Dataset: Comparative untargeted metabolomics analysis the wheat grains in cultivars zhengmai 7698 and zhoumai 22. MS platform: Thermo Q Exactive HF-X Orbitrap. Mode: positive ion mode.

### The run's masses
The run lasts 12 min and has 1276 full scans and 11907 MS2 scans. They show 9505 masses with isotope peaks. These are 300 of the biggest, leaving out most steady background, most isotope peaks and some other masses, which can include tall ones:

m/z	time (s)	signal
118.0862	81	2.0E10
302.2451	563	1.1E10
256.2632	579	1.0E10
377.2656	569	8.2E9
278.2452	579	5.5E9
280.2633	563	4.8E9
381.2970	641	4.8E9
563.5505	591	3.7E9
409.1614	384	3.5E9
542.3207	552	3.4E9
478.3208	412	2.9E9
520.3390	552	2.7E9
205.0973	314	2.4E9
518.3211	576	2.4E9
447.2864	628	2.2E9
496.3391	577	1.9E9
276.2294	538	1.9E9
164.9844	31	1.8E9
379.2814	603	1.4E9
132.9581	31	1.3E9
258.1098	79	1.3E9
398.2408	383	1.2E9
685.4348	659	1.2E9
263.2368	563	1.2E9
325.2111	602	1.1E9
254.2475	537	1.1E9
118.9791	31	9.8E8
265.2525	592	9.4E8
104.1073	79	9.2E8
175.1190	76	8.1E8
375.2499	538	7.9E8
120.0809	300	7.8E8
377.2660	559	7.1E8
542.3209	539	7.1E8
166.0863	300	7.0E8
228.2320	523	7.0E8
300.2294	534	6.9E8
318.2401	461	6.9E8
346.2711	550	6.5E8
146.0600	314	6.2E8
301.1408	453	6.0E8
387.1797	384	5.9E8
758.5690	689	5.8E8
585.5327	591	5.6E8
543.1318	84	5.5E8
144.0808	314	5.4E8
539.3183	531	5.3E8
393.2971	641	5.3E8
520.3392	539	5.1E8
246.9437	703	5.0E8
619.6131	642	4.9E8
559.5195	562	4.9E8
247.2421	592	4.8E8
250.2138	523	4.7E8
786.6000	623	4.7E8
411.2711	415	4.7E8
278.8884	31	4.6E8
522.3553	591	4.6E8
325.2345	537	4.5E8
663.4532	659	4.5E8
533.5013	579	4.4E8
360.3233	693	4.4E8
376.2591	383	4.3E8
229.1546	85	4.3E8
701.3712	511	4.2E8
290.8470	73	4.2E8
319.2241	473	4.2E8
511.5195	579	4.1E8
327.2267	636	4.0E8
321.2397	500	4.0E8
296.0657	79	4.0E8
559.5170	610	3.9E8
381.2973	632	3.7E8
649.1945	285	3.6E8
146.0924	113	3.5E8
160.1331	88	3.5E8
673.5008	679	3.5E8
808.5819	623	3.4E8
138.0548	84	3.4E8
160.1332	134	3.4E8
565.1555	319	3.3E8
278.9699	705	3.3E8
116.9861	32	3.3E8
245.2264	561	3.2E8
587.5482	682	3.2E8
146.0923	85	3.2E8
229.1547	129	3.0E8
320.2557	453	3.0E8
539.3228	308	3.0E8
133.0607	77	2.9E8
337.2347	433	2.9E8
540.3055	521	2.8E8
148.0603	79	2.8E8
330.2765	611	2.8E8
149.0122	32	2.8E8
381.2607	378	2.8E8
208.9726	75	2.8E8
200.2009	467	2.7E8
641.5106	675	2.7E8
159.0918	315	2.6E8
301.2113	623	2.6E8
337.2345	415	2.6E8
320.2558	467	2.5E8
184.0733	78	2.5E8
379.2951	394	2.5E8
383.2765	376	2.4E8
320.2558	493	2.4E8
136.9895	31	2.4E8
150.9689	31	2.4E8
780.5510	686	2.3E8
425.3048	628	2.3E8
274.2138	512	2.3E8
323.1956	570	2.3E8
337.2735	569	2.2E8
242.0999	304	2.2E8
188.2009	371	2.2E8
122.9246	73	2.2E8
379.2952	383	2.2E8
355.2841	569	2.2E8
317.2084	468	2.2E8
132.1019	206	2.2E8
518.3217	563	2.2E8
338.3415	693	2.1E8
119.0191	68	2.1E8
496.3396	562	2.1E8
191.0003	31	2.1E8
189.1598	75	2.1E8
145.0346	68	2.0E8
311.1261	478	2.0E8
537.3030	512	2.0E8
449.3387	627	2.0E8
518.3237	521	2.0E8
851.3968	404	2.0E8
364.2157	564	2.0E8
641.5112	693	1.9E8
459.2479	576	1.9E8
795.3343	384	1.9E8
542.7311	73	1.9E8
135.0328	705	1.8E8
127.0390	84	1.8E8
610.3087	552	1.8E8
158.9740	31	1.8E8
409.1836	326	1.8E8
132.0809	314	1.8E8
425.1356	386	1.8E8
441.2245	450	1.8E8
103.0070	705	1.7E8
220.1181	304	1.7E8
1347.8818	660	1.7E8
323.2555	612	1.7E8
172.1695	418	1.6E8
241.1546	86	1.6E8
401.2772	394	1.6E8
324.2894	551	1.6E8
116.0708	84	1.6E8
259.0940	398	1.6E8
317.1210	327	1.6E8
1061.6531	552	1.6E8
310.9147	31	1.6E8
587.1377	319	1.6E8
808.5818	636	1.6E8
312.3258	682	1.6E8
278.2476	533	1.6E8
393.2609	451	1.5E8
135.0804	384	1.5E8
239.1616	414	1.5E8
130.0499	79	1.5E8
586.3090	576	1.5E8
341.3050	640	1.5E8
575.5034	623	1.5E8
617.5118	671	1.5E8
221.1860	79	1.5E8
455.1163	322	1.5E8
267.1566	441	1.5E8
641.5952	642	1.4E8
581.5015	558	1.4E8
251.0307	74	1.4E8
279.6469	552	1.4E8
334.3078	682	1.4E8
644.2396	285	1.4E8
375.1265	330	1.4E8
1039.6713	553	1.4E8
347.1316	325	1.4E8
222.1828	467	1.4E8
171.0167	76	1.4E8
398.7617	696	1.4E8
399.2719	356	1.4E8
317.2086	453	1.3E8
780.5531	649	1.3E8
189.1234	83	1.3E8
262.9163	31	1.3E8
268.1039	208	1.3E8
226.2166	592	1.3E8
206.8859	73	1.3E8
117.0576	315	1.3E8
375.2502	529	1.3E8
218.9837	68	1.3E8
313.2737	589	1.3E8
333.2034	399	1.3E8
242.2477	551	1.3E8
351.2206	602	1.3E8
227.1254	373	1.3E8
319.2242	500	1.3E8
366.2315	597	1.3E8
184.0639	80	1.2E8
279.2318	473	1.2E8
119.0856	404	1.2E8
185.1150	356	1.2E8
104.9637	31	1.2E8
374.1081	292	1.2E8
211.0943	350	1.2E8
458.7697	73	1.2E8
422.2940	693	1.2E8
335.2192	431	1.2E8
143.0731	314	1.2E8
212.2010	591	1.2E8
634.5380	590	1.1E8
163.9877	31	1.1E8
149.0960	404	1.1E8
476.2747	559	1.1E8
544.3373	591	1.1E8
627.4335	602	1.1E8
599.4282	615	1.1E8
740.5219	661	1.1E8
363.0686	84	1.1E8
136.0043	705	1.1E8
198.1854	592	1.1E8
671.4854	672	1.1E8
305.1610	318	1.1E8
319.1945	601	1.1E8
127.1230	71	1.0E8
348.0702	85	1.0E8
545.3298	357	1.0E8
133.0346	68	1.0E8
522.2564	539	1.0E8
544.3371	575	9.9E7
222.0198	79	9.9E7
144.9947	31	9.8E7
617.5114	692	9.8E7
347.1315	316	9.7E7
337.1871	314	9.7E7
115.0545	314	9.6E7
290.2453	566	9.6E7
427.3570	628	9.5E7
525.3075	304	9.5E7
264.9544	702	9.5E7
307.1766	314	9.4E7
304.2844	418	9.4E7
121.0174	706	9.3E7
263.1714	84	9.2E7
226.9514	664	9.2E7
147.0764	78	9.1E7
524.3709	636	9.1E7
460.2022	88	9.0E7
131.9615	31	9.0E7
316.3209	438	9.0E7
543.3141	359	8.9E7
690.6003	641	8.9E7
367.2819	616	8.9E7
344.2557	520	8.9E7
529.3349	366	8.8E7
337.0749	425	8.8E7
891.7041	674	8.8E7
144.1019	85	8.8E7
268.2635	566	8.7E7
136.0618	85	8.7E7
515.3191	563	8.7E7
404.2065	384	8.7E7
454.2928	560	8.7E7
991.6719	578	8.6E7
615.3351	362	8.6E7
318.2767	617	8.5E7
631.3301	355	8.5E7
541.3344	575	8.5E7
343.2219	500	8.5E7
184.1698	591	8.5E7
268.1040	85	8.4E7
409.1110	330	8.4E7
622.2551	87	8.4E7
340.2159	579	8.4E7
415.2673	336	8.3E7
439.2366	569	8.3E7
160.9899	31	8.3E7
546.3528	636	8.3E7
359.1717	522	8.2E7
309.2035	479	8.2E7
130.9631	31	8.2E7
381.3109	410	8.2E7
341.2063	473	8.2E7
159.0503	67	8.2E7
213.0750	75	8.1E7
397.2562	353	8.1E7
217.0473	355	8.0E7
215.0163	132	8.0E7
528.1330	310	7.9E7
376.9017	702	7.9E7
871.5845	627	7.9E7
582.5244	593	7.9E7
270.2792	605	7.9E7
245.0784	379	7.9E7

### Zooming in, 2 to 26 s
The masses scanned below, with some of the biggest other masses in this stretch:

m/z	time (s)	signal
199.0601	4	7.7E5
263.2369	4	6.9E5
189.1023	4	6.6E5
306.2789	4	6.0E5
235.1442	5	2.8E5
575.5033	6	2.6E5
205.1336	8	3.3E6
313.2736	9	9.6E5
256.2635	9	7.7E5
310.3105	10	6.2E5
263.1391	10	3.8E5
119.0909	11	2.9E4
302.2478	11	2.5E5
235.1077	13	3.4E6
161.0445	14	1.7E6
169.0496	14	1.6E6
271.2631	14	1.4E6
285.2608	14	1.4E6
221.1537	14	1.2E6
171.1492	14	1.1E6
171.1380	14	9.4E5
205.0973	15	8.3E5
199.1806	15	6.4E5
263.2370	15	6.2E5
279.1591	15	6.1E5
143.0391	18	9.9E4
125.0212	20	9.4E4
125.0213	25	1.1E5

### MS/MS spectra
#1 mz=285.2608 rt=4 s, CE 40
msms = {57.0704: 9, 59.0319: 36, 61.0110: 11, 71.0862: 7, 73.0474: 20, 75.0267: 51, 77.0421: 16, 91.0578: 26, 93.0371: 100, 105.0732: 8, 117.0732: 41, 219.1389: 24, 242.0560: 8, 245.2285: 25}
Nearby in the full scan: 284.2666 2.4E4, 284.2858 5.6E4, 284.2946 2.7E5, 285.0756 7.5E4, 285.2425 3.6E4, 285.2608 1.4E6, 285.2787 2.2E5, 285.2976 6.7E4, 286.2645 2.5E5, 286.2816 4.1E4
Low-mass fragments fit 71.0862 C5H11+, 57.0704 C4H9+.

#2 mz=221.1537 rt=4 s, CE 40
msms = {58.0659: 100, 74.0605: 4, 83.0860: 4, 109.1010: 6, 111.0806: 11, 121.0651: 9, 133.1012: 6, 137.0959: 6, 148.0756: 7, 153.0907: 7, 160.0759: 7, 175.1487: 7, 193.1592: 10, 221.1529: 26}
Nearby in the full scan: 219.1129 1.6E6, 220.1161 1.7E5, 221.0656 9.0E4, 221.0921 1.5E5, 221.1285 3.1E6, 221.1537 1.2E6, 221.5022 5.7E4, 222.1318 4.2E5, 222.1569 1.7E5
Ion formula probably C14H21O2+. The spectrum may be mixed.

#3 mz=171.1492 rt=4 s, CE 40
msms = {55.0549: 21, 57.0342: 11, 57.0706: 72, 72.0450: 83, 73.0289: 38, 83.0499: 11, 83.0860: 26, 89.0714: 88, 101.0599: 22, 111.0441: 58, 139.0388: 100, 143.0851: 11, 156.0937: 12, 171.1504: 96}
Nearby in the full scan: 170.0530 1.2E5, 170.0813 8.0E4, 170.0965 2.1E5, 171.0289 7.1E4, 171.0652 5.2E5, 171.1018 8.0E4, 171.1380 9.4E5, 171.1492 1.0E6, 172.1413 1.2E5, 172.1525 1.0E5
Ion formula probably C9H19N2O+. The spectrum may be mixed.
Peak formulas, by exact mass:
55.0549 C4H7+
57.0342 C3H5O+
57.0706 C4H9+
72.0450 C3H6NO+ (loss of C6H13N)
83.0499 C5H7O+ (loss of C4H12N2)
83.0860 C6H11+ (loss of C3H8N2O)
89.0714 C3H9N2O+ (loss of C6H10)
171.1504 precursor

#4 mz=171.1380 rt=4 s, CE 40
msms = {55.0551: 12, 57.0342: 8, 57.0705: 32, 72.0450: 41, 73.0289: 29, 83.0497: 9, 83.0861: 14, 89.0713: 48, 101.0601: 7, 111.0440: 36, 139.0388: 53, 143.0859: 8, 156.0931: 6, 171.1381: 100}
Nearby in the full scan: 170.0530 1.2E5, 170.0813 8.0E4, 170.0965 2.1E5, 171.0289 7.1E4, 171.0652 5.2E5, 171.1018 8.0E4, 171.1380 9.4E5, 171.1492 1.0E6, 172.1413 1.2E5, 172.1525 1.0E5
Ion C10H19O2+, likely [M+H]+ of C10H18O2; structure open. The spectrum may be mixed.

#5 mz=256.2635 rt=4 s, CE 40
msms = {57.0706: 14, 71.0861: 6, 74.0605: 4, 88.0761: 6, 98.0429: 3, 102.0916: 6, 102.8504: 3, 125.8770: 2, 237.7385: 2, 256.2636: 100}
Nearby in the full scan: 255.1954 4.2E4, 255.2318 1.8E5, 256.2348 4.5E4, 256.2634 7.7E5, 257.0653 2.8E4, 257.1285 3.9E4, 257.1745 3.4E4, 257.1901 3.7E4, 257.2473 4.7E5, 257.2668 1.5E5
Likely Palmitamide, CCCCCCCCCCCCCCCC(N)=O or a close isomer (C16H33NO, [M+H]+).
Peak formulas, by exact mass:
57.0706 C4H9+
71.0861 C5H11+
74.0605 C3H8NO+
88.0761 C4H10NO+
102.0916 C5H12NO+
256.2636 precursor

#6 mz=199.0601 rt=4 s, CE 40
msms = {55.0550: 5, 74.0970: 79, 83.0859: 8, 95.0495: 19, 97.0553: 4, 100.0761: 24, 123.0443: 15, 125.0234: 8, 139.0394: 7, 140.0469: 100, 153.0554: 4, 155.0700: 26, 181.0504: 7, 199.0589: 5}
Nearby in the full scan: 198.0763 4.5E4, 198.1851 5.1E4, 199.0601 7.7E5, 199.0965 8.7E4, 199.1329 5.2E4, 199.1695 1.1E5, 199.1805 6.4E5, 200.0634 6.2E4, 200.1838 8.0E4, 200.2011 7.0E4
Likely Syringic acid, COc1cc(C(=O)O)cc(OC)c1O (C9H10O5, [M+H]+). The spectrum may be mixed.
Peak formulas, by exact mass:
55.0550 C4H7+
83.0859 C6H11+
95.0495 C6H7O+
123.0443 C7H7O2+ (loss of C2H4O3)
125.0234 C6H5O3+ (loss of C3H6O2)
139.0394 C7H7O3+ (loss of C2H4O2)
140.0469 C7H8O3+•
153.0554 C8H9O3+ (loss of CH2O2)
155.0700 C8H11O3+ (loss of CO2)
181.0504 C9H9O4+ (loss of H2O)
199.0589 precursor
Ranked candidates for C9H10O5 [M+H]+:
0.76 Syringic acid, COc1cc(C(=O)O)cc(OC)c1O
0.05 3-Hydroxy-4,5-dimethoxybenzoic acid, COc1cc(C(=O)O)cc(O)c1OC
0.19 not listed

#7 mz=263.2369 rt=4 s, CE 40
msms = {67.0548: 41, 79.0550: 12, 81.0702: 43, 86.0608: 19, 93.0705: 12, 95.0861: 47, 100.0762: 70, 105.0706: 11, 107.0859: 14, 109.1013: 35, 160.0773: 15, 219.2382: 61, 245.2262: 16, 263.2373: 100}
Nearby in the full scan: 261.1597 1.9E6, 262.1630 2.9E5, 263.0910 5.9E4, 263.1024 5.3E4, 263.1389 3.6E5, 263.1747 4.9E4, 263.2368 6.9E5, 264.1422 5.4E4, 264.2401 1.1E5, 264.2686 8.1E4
Ion formula C18H31O+; adduct and structure open.
Peak formulas, by exact mass:
67.0548 C5H7+
79.0550 C6H7+
81.0702 C6H9+
93.0705 C7H9+
95.0861 C7H11+
105.0706 C8H9+
107.0859 C8H11+
109.1013 C8H13+
245.2262 C18H29+ (loss of H2O)
263.2373 precursor

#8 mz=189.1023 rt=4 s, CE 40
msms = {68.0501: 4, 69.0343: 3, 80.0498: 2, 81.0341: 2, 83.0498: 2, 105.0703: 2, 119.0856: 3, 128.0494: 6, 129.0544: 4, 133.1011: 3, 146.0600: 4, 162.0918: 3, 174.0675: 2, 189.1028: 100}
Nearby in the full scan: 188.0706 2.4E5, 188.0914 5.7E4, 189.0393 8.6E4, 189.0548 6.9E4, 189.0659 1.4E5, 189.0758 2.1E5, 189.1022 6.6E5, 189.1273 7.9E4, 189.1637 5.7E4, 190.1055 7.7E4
Ion formula probably C11H13N2O+. Possibly formed in the source. The spectrum may be mixed.
Peak formulas, by exact mass:
68.0501 C4H6N+
69.0343 C4H5O+
80.0498 C5H6N+
81.0341 C5H5O+
83.0498 C5H7O+
105.0703 C8H9+ (loss of C3H4N2O)
119.0856 C9H11+ (loss of C2H2N2O)
128.0494 C9H6N+ (loss of C2H7NO)
133.1011 C10H13+ (loss of CN2O)
146.0600 C9H8NO+ (loss of C2H5N)
162.0918 C10H12NO+ (loss of HCN)
189.1028 precursor

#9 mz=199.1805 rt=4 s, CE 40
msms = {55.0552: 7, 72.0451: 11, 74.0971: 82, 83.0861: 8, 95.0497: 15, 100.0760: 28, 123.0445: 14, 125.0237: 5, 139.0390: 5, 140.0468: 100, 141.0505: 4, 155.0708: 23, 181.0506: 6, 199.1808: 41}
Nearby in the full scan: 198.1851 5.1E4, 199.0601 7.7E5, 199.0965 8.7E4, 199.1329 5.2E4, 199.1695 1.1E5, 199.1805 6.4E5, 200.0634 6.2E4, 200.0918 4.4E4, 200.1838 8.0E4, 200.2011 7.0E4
Ion C11H23N2O+, likely [M+H]+ of C11H22N2O; structure open. The spectrum may be mixed.

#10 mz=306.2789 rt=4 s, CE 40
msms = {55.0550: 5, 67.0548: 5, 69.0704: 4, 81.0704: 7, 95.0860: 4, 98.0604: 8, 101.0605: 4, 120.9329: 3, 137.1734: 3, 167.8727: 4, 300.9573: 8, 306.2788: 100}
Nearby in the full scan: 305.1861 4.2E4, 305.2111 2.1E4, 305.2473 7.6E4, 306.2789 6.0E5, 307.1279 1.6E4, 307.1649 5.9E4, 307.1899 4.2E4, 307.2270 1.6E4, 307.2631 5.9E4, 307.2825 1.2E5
Ion formula C20H36NO+; adduct and structure open.
Peak formulas, by exact mass:
55.0550 C4H7+
67.0548 C5H7+
69.0704 C5H9+
81.0704 C6H9+
95.0860 C7H11+
98.0604 C5H8NO+
306.2788 precursor
Ranked candidates for C20H35NO [M+H]+:
0.18 2-[(8Z,11Z)-heptadeca-8,11-dienyl]-4,5-dihydro-1,3-oxazole, CCCCCC=CCC=CCCCCCCCC1=NCCO1
0.82 not listed

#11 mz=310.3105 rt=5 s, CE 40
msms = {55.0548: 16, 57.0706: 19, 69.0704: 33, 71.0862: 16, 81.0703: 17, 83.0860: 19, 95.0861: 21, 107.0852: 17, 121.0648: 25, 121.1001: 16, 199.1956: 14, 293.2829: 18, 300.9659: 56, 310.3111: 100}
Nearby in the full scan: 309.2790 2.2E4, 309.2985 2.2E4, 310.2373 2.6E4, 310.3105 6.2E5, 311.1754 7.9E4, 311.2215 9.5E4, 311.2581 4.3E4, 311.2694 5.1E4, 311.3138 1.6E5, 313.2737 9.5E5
Ion formula C20H40NO+; adduct and structure open.
Peak formulas, by exact mass:
55.0548 C4H7+
57.0706 C4H9+
69.0704 C5H9+
71.0862 C5H11+
81.0703 C6H9+
83.0860 C6H11+
95.0861 C7H11+
107.0852 C8H11+
310.3111 precursor

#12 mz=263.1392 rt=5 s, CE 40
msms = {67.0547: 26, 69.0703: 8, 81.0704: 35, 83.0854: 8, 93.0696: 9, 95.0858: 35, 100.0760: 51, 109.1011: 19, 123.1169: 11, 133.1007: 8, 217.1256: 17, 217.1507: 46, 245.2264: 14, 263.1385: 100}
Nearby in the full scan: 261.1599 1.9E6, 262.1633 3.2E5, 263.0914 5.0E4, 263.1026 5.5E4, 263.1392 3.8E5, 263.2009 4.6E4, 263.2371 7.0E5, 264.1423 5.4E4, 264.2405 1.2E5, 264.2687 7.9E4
Ion C14H19N2O3+, likely [M+H]+ of C14H18N2O3; structure open. A better scan would help confirm this. The spectrum may be mixed.
Peak formulas, by exact mass:
67.0547 C5H7+
69.0703 C5H9+
81.0704 C6H9+
83.0854 C6H11+
93.0696 C7H9+
95.0858 C7H11+
100.0760 C5H10NO+
109.1011 C8H13+
123.1169 C9H15+
133.1007 C10H13+
263.1385 precursor

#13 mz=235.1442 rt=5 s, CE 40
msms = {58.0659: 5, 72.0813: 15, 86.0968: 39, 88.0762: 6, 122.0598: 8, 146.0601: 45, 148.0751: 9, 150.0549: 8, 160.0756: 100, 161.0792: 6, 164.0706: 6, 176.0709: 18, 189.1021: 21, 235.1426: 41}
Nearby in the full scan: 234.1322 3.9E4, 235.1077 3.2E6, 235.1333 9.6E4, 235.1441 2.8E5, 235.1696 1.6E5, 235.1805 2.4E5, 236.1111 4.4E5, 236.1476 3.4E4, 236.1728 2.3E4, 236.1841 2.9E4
[M+H]+ of C13H18N2O2; best candidate, uncertain: CC(O)CNCCc1c[nH]c2ccc(O)cc12. The spectrum may be mixed.
Peak formulas, by exact mass:
58.0659 C3H8N+
72.0813 C4H10N+
86.0968 C5H12N+
88.0762 C4H10NO+
122.0598 C7H8NO+
146.0601 C9H8NO+ (loss of C4H11NO)
150.0549 C8H8NO2+ (loss of C5H11N)
160.0756 C10H10NO+ (loss of C3H9NO)
164.0706 C9H10NO2+ (loss of C4H9N)
176.0709 C10H10NO2+ (loss of C3H9N)
189.1021 C11H13N2O+ (loss of C2H6O)
235.1426 precursor
Ranked candidates for C13H18N2O2 [M+H]+:
0.53 CC(O)CNCCc1c[nH]c2ccc(O)cc12
0.04 CC(CO)NCCc1c[nH]c2ccc(O)cc12
0.43 not listed

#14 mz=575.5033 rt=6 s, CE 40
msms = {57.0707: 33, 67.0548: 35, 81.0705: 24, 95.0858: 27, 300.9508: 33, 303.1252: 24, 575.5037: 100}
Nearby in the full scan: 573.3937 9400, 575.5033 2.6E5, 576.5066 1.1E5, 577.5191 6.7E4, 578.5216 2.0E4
Ion formula probably C37H67O4+. A better scan would help confirm this.
Peak formulas, by exact mass:
57.0707 C4H9+
67.0548 C5H7+
81.0705 C6H9+
95.0858 C7H11+
575.5037 precursor

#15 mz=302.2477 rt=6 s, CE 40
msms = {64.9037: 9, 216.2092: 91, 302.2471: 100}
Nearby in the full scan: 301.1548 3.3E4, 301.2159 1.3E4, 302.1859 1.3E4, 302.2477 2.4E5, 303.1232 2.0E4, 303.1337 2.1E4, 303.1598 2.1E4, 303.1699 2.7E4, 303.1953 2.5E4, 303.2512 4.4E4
Ion formula probably C20H32NO+. A better scan would help confirm this.

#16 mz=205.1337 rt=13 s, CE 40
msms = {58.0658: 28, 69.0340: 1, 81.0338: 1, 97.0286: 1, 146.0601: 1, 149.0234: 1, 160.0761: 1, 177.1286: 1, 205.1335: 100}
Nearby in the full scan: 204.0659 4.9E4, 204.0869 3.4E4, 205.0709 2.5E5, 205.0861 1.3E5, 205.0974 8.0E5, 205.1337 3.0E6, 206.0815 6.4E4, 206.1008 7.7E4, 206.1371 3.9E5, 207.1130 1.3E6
Ion C12H17N2O+, likely [M+H]+ of C12H16N2O; structure open.
Peak formulas, by exact mass:
58.0658 C3H8N+
146.0601 C9H8NO+ (loss of C3H9N)
160.0761 C10H10NO+ (loss of C2H7N)
205.1335 precursor
Ranked candidates for C12H16N2O [M+H]+:
0.48 N-Methylcytisine, CN1CC2CC(C1)c1cccc(=O)n1C2
0.52 not listed

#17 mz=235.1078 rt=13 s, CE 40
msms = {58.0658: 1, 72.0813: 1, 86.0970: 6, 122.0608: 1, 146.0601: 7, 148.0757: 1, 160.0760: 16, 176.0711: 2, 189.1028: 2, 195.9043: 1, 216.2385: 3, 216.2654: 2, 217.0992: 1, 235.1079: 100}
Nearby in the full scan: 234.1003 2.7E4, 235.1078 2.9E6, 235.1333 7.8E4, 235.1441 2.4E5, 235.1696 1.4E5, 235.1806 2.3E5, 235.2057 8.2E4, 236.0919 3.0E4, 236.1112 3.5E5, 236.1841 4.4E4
Ion C12H15N2O3+, likely [M+H]+ of C12H14N2O3; structure open.
Peak formulas, by exact mass:
58.0658 C3H8N+
72.0813 C4H10N+
146.0601 C9H8NO+ (loss of C3H7NO2)
148.0757 C9H10NO+ (loss of C3H5NO2)
160.0760 C10H10NO+ (loss of C2H5NO2)
176.0711 C10H10NO2+ (loss of C2H5NO)
189.1028 C11H13N2O+ (loss of CH2O2)
235.1079 precursor
Ranked candidates for C12H14N2O3 [M+H]+:
0.05 O=C(CO)NCCc1c[nH]c2ccc(O)cc12 (in silico)
0.03 O=C(O)N1CC2CC(C1)c1cccc(=O)n1C2 (in silico)
0.03 O=C(O)C1NCC2CC1Cn1c2cccc1=O (in silico)
0.89 not listed

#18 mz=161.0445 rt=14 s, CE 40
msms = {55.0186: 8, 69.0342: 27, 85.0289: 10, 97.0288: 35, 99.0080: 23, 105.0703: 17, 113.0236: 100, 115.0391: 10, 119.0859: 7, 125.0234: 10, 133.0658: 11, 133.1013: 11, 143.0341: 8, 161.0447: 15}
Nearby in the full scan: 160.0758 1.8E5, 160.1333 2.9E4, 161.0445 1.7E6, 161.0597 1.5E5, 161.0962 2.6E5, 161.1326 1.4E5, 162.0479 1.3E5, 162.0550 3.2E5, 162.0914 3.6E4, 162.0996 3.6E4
Ion formula C6H9O5+; adduct and structure open.
Peak formulas, by exact mass:
55.0186 C3H3O+
69.0342 C4H5O+ (loss of C2H4O4)
85.0289 C4H5O2+ (loss of C2H4O3)
97.0288 C5H5O2+ (loss of CH2O2 + H2O)
99.0080 C4H3O3+ (loss of C2H6O2)
113.0236 C5H5O3+ (loss of CH4O2)
115.0391 C5H7O3+ (loss of CH2O2)
125.0234 C6H5O3+ (loss of 2 H2O)
143.0341 C6H7O4+ (loss of H2O)
161.0447 precursor
Ranked candidates:
0.23 Glucono-1,5-lactone, O=C1OC(CO)C(O)C(O)C1O as [M+H-H2O]+
0.11 ribo-Hexos-3-ulose, O=CC(O)C(=O)C(O)C(O)CO as [M+H-H2O]+
0.09 3-dehydrolevoglucosan, O=C1C(O)C2COC(O2)C1O as [M+H]+
0.05 Gluconic acid, O=C(O)C(O)C(O)C(O)C(O)CO as [M+H-2H2O]+
0.52 not listed

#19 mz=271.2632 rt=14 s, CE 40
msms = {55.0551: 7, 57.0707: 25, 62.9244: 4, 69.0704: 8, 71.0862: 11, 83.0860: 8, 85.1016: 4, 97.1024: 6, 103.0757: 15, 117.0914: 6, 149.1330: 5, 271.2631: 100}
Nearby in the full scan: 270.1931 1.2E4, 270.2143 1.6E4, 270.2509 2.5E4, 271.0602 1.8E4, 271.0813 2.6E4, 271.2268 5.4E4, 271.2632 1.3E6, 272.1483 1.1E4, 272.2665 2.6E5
Ion C17H35O2+, likely [M+H]+ of C17H34O2; structure open. Class: Fatty Acyls.
Peak formulas, by exact mass:
55.0551 C4H7+
57.0707 C4H9+
69.0704 C5H9+
71.0862 C5H11+
83.0860 C6H11+
85.1016 C6H13+
97.1024 C7H13+
103.0757 C5H11O2+
117.0914 C6H13O2+
149.1330 C11H17+
271.2631 precursor

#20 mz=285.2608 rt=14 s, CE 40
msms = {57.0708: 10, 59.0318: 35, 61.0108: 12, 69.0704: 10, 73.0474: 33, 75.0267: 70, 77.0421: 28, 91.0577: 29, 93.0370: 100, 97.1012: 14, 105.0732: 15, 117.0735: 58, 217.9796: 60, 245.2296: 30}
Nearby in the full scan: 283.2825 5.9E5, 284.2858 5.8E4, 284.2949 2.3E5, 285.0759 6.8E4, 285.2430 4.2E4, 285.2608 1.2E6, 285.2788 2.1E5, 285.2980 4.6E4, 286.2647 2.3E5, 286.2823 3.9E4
Ion formula probably C18H35O2+. The selected precursor is its M+2 isotope peak.

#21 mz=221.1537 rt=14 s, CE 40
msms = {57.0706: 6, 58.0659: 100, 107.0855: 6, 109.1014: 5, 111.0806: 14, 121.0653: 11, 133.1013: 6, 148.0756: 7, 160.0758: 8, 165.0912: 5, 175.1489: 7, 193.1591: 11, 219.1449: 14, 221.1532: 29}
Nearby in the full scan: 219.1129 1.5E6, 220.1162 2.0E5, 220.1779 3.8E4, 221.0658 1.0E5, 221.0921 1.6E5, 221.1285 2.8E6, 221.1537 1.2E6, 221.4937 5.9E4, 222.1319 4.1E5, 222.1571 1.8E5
Ion formula probably C14H21O2+. The spectrum may be mixed.

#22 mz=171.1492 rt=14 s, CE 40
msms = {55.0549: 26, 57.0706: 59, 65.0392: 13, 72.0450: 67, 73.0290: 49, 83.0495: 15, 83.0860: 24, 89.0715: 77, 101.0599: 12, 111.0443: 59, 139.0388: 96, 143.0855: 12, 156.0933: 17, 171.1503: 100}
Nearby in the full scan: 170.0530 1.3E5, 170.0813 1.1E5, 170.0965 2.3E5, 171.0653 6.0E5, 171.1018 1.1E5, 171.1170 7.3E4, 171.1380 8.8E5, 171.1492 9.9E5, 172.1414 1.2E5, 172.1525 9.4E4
Ion formula probably C9H19N2O+. The spectrum may be mixed.
Peak formulas, by exact mass:
55.0549 C4H7+
57.0706 C4H9+
65.0392 C5H5+
72.0450 C3H6NO+ (loss of C6H13N)
83.0495 C5H7O+ (loss of C4H12N2)
83.0860 C6H11+ (loss of C3H8N2O)
89.0715 C3H9N2O+ (loss of C6H10)
171.1503 precursor
Ranked candidates for C9H18N2O [M+H]+:
0.11 3-Cyclohexyl-1,1-dimethylurea, CN(C)C(=O)NC1CCCCC1
0.89 not listed

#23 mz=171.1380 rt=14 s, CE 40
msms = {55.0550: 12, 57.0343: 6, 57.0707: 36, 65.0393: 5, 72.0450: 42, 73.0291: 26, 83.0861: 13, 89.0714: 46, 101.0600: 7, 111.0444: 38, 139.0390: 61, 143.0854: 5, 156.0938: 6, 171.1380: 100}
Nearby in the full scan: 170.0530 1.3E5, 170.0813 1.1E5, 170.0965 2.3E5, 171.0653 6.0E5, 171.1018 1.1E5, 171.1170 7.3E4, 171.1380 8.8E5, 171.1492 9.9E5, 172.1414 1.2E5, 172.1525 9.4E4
Ion C10H19O2+, likely [M+H]+ of C10H18O2; structure open. The spectrum may be mixed.

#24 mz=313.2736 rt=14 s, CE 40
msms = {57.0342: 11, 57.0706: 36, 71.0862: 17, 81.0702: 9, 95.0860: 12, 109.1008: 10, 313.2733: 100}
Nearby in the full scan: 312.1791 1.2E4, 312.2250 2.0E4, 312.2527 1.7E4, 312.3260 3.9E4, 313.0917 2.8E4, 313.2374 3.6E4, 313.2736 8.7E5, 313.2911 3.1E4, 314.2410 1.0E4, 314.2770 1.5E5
Ion formula C19H37O3+; adduct and structure open.
Peak formulas, by exact mass:
57.0342 C3H5O+
57.0706 C4H9+
71.0862 C5H11+
81.0702 C6H9+
95.0860 C7H11+
109.1008 C8H13+
313.2733 precursor

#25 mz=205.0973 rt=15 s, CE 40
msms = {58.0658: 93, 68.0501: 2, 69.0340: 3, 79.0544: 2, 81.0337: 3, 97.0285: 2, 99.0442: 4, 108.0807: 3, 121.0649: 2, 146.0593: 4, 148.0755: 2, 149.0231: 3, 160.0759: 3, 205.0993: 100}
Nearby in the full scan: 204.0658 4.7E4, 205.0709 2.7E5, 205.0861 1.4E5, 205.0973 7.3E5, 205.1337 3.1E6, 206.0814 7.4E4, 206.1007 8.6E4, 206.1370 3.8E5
Ion formula C11H13N2O2+; adduct and structure open.
Peak formulas, by exact mass:
58.0658 C3H8N+
99.0442 C5H7O2+
205.0993 precursor

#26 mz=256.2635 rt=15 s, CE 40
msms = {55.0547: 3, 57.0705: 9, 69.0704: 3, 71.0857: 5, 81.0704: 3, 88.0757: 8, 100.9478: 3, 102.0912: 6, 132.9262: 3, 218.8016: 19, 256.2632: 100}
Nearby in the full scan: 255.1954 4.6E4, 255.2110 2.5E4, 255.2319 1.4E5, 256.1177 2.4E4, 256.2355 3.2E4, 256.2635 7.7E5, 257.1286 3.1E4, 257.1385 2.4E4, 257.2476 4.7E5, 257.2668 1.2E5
Ion C16H34NO+, likely [M+H]+ of C16H33NO; structure open.
Peak formulas, by exact mass:
55.0547 C4H7+
57.0705 C4H9+
69.0704 C5H9+
71.0857 C5H11+
81.0704 C6H9+
88.0757 C4H10NO+
102.0912 C5H12NO+
256.2632 precursor
Ranked candidates for C16H33NO [M+H]+:
0.35 Palmitamide, CCCCCCCCCCCCCCCC(N)=O
0.65 not listed

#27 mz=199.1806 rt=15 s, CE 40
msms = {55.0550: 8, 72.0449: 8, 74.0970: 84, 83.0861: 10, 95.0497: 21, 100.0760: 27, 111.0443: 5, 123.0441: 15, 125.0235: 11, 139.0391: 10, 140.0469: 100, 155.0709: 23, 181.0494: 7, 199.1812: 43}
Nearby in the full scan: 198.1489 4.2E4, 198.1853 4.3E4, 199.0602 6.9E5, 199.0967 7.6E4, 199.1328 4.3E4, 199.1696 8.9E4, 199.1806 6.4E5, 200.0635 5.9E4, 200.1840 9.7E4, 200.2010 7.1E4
Ion C11H23N2O+, likely [M+H]+ of C11H22N2O; structure open. The spectrum may be mixed.

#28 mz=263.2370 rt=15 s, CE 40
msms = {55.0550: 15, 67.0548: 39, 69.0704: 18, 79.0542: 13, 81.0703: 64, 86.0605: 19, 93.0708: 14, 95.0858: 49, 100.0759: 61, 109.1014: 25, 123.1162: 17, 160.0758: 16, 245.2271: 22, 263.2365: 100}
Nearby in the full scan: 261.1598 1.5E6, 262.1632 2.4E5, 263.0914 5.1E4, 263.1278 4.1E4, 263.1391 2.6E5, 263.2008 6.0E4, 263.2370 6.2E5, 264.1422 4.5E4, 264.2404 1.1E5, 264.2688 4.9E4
Ion formula C18H31O+; adduct and structure open.
Peak formulas, by exact mass:
55.0550 C4H7+
67.0548 C5H7+
69.0704 C5H9+
79.0542 C6H7+
81.0703 C6H9+
93.0708 C7H9+
95.0858 C7H11+
109.1014 C8H13+
123.1162 C9H15+
245.2271 C18H29+ (loss of H2O)
263.2365 precursor

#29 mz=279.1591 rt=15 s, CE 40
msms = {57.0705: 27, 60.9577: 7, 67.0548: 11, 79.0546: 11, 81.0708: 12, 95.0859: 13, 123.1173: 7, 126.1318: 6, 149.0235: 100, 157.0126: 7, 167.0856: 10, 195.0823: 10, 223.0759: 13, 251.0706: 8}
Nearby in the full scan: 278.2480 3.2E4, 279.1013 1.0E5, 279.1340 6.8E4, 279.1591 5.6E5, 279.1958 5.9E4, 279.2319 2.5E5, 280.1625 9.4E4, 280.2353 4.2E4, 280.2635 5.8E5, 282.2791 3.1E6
Ion formula C16H23O4+; adduct and structure open.
Peak formulas, by exact mass:
57.0705 C4H9+
67.0548 C5H7+
79.0546 C6H7+
81.0708 C6H9+
95.0859 C7H11+
123.1173 C9H15+
149.0235 C8H5O3+
167.0856 C13H11+

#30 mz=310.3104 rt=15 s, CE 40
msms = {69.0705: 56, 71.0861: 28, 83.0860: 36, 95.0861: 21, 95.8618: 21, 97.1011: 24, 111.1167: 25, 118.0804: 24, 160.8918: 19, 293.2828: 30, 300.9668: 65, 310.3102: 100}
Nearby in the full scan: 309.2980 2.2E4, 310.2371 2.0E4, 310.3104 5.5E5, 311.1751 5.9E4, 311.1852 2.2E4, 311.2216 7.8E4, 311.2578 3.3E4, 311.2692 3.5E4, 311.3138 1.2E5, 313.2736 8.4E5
Ion formula C20H40NO+; adduct and structure open.
Peak formulas, by exact mass:
69.0705 C5H9+
71.0861 C5H11+
83.0860 C6H11+
95.0861 C7H11+
97.1011 C7H13+
111.1167 C8H15+
310.3102 precursor

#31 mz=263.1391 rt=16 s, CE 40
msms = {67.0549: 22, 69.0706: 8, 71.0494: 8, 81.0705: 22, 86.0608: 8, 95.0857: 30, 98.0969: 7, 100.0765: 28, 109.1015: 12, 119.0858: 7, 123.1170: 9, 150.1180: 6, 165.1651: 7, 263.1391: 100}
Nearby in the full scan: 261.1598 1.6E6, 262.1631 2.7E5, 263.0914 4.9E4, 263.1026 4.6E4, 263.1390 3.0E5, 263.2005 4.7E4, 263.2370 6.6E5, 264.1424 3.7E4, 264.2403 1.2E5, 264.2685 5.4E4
Ion C14H19N2O3+, likely [M+H]+ of C14H18N2O3; structure open. A better scan would help confirm this. The spectrum may be mixed.
Peak formulas, by exact mass:
67.0549 C5H7+
69.0706 C5H9+
71.0494 C4H7O+
81.0705 C6H9+
86.0608 C4H8NO+
95.0857 C7H11+
98.0969 C6H12N+
100.0765 C5H10NO+
109.1015 C8H13+
119.0858 C9H11+
123.1170 C9H15+
263.1391 precursor

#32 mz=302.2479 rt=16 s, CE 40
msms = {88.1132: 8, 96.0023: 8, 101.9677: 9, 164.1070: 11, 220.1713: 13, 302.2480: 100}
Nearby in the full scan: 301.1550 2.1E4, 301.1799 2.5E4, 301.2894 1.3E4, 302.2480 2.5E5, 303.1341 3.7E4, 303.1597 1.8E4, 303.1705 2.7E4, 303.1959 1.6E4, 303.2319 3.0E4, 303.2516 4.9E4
Ion formula probably C20H32NO+. A better scan would help confirm this.

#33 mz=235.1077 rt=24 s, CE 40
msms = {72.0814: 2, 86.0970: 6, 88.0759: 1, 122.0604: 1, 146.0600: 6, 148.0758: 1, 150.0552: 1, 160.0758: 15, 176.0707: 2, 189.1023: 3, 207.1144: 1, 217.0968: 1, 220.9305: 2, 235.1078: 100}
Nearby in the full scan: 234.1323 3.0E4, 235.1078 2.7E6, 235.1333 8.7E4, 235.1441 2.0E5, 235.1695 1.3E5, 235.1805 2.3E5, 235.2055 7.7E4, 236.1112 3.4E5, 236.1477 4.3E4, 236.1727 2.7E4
Ion C12H15N2O3+, likely [M+H]+ of C12H14N2O3; structure open.
Peak formulas, by exact mass:
72.0814 C4H10N+
88.0759 C4H10NO+
122.0604 C7H8NO+
146.0600 C9H8NO+ (loss of C3H7NO2)
148.0758 C9H10NO+ (loss of C3H5NO2)
150.0552 C8H8NO2+ (loss of C4H7NO)
160.0758 C10H10NO+ (loss of C2H5NO2)
176.0707 C10H10NO2+ (loss of C2H5NO)
189.1023 C11H13N2O+ (loss of CH2O2)
217.0968 C12H13N2O2+ (loss of H2O)
235.1078 precursor
Ranked candidates for C12H14N2O3 [M+H]+:
0.05 O=C(CO)NCCc1c[nH]c2ccc(O)cc12 (in silico)
0.03 O=C(O)N1CC2CC(C1)c1cccc(=O)n1C2 (in silico)
0.03 O=C(O)C1NCC2CC1Cn1c2cccc1=O (in silico)
0.89 not listed

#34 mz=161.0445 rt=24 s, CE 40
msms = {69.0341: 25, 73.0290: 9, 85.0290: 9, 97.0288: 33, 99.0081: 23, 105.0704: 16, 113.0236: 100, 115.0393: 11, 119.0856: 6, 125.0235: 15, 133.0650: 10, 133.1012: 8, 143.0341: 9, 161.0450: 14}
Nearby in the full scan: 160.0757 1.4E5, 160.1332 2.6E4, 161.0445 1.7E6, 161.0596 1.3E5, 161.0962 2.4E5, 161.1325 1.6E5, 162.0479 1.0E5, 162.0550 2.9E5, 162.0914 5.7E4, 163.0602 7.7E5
Ion formula C6H9O5+; adduct and structure open.
Peak formulas, by exact mass:
69.0341 C4H5O+ (loss of C2H4O4)
73.0290 C3H5O2+ (loss of C3H4O3)
85.0290 C4H5O2+ (loss of C2H4O3)
97.0288 C5H5O2+ (loss of CH2O2 + H2O)
99.0081 C4H3O3+ (loss of C2H6O2)
113.0236 C5H5O3+ (loss of CH4O2)
115.0393 C5H7O3+ (loss of CH2O2)
125.0235 C6H5O3+ (loss of 2 H2O)
143.0341 C6H7O4+ (loss of H2O)
161.0450 precursor

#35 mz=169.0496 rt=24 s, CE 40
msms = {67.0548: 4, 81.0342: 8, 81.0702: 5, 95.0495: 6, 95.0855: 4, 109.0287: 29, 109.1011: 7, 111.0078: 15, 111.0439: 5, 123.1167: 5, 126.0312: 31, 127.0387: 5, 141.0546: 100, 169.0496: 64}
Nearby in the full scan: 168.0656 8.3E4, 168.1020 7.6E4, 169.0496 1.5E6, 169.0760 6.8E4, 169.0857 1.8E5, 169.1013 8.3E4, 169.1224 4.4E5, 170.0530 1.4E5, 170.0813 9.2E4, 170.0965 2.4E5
Ion C8H9O4+, likely [M+H]+ of C8H8O4; structure open.
Peak formulas, by exact mass:
67.0548 C5H7+
81.0342 C5H5O+ (loss of C3H4O3)
81.0702 C6H9+ (loss of C2O4)
95.0495 C6H7O+ (loss of C2H2O3)
109.0287 C6H5O2+ (loss of C2H4O2)
111.0078 C5H3O3+ (loss of C3H6O)
111.0439 C6H7O2+ (loss of C2H2O2)
126.0312 C6H6O3+•
127.0387 C6H7O3+ (loss of C2H2O)
141.0546 C7H9O3+ (loss of CO)
169.0496 precursor

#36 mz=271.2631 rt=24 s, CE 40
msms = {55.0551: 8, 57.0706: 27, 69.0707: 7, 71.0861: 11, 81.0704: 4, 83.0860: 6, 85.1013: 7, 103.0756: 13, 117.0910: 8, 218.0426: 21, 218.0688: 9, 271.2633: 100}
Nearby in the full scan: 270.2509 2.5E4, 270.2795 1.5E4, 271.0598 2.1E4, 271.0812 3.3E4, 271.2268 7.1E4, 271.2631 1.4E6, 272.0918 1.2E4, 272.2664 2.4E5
Ion C17H35O2+, likely [M+H]+ of C17H34O2; structure open.
Peak formulas, by exact mass:
55.0551 C4H7+
57.0706 C4H9+
69.0707 C5H9+
71.0861 C5H11+
81.0704 C6H9+
83.0860 C6H11+
85.1013 C6H13+
103.0756 C5H11O2+
117.0910 C6H13O2+
271.2633 precursor

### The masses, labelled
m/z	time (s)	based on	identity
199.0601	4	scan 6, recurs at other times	likely Syringic acid, C9H10O5 [M+H]+ (the spectrum may be mixed) (perhaps background, or a peak's tail)
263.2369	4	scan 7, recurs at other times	C18H31O+ (perhaps background, or a peak's tail)
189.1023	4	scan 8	tentatively C11H13N2O+ (the spectrum may be mixed)
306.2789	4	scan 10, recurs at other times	C20H36NO+ (perhaps background, or a peak's tail)
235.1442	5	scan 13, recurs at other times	tentatively CC(O)CNCCc1c[nH]c2ccc(O)cc12, C13H18N2O2 [M+H]+ (the spectrum may be mixed) (perhaps background, or a peak's tail)
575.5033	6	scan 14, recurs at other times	tentatively C37H67O4+ (perhaps background, or a peak's tail)
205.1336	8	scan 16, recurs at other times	probably C12H16N2O [M+H]+ (perhaps background, or a peak's tail)
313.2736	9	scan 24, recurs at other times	C19H37O3+ (perhaps background, or a peak's tail)
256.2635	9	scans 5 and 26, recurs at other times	likely Palmitamide or an isomer, C16H33NO [M+H]+, usually a lab contaminant (perhaps background, or a peak's tail)
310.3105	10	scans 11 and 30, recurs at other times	C20H40NO+ (perhaps background, or a peak's tail)
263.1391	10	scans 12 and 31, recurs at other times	probably C14H18N2O3 [M+H]+ (the spectrum may be mixed) (perhaps background, or a peak's tail)
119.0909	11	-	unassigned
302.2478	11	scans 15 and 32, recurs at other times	tentatively C20H32NO+ (perhaps background, or a peak's tail)
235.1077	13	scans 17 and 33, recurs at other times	probably C12H14N2O3 [M+H]+ (perhaps background, or a peak's tail)
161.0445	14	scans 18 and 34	C6H9O5+
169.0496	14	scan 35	probably C8H8O4 [M+H]+
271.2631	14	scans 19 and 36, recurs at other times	probably C17H34O2 [M+H]+ (perhaps background, or a peak's tail)
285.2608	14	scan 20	perhaps an isotope peak of C18H35O2+
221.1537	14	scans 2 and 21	tentatively C14H21O2+ (the spectrum may be mixed)
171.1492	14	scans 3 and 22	tentatively C9H19N2O+ (the spectrum may be mixed)
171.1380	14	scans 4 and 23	probably C10H18O2 [M+H]+ (the spectrum may be mixed)
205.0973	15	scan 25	C11H13N2O2+
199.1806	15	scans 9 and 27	probably C11H22N2O [M+H]+ (the spectrum may be mixed)
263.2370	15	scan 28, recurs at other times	C18H31O+ (perhaps background, or a peak's tail)
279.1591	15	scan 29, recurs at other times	C16H23O4+ (perhaps background, or a peak's tail)
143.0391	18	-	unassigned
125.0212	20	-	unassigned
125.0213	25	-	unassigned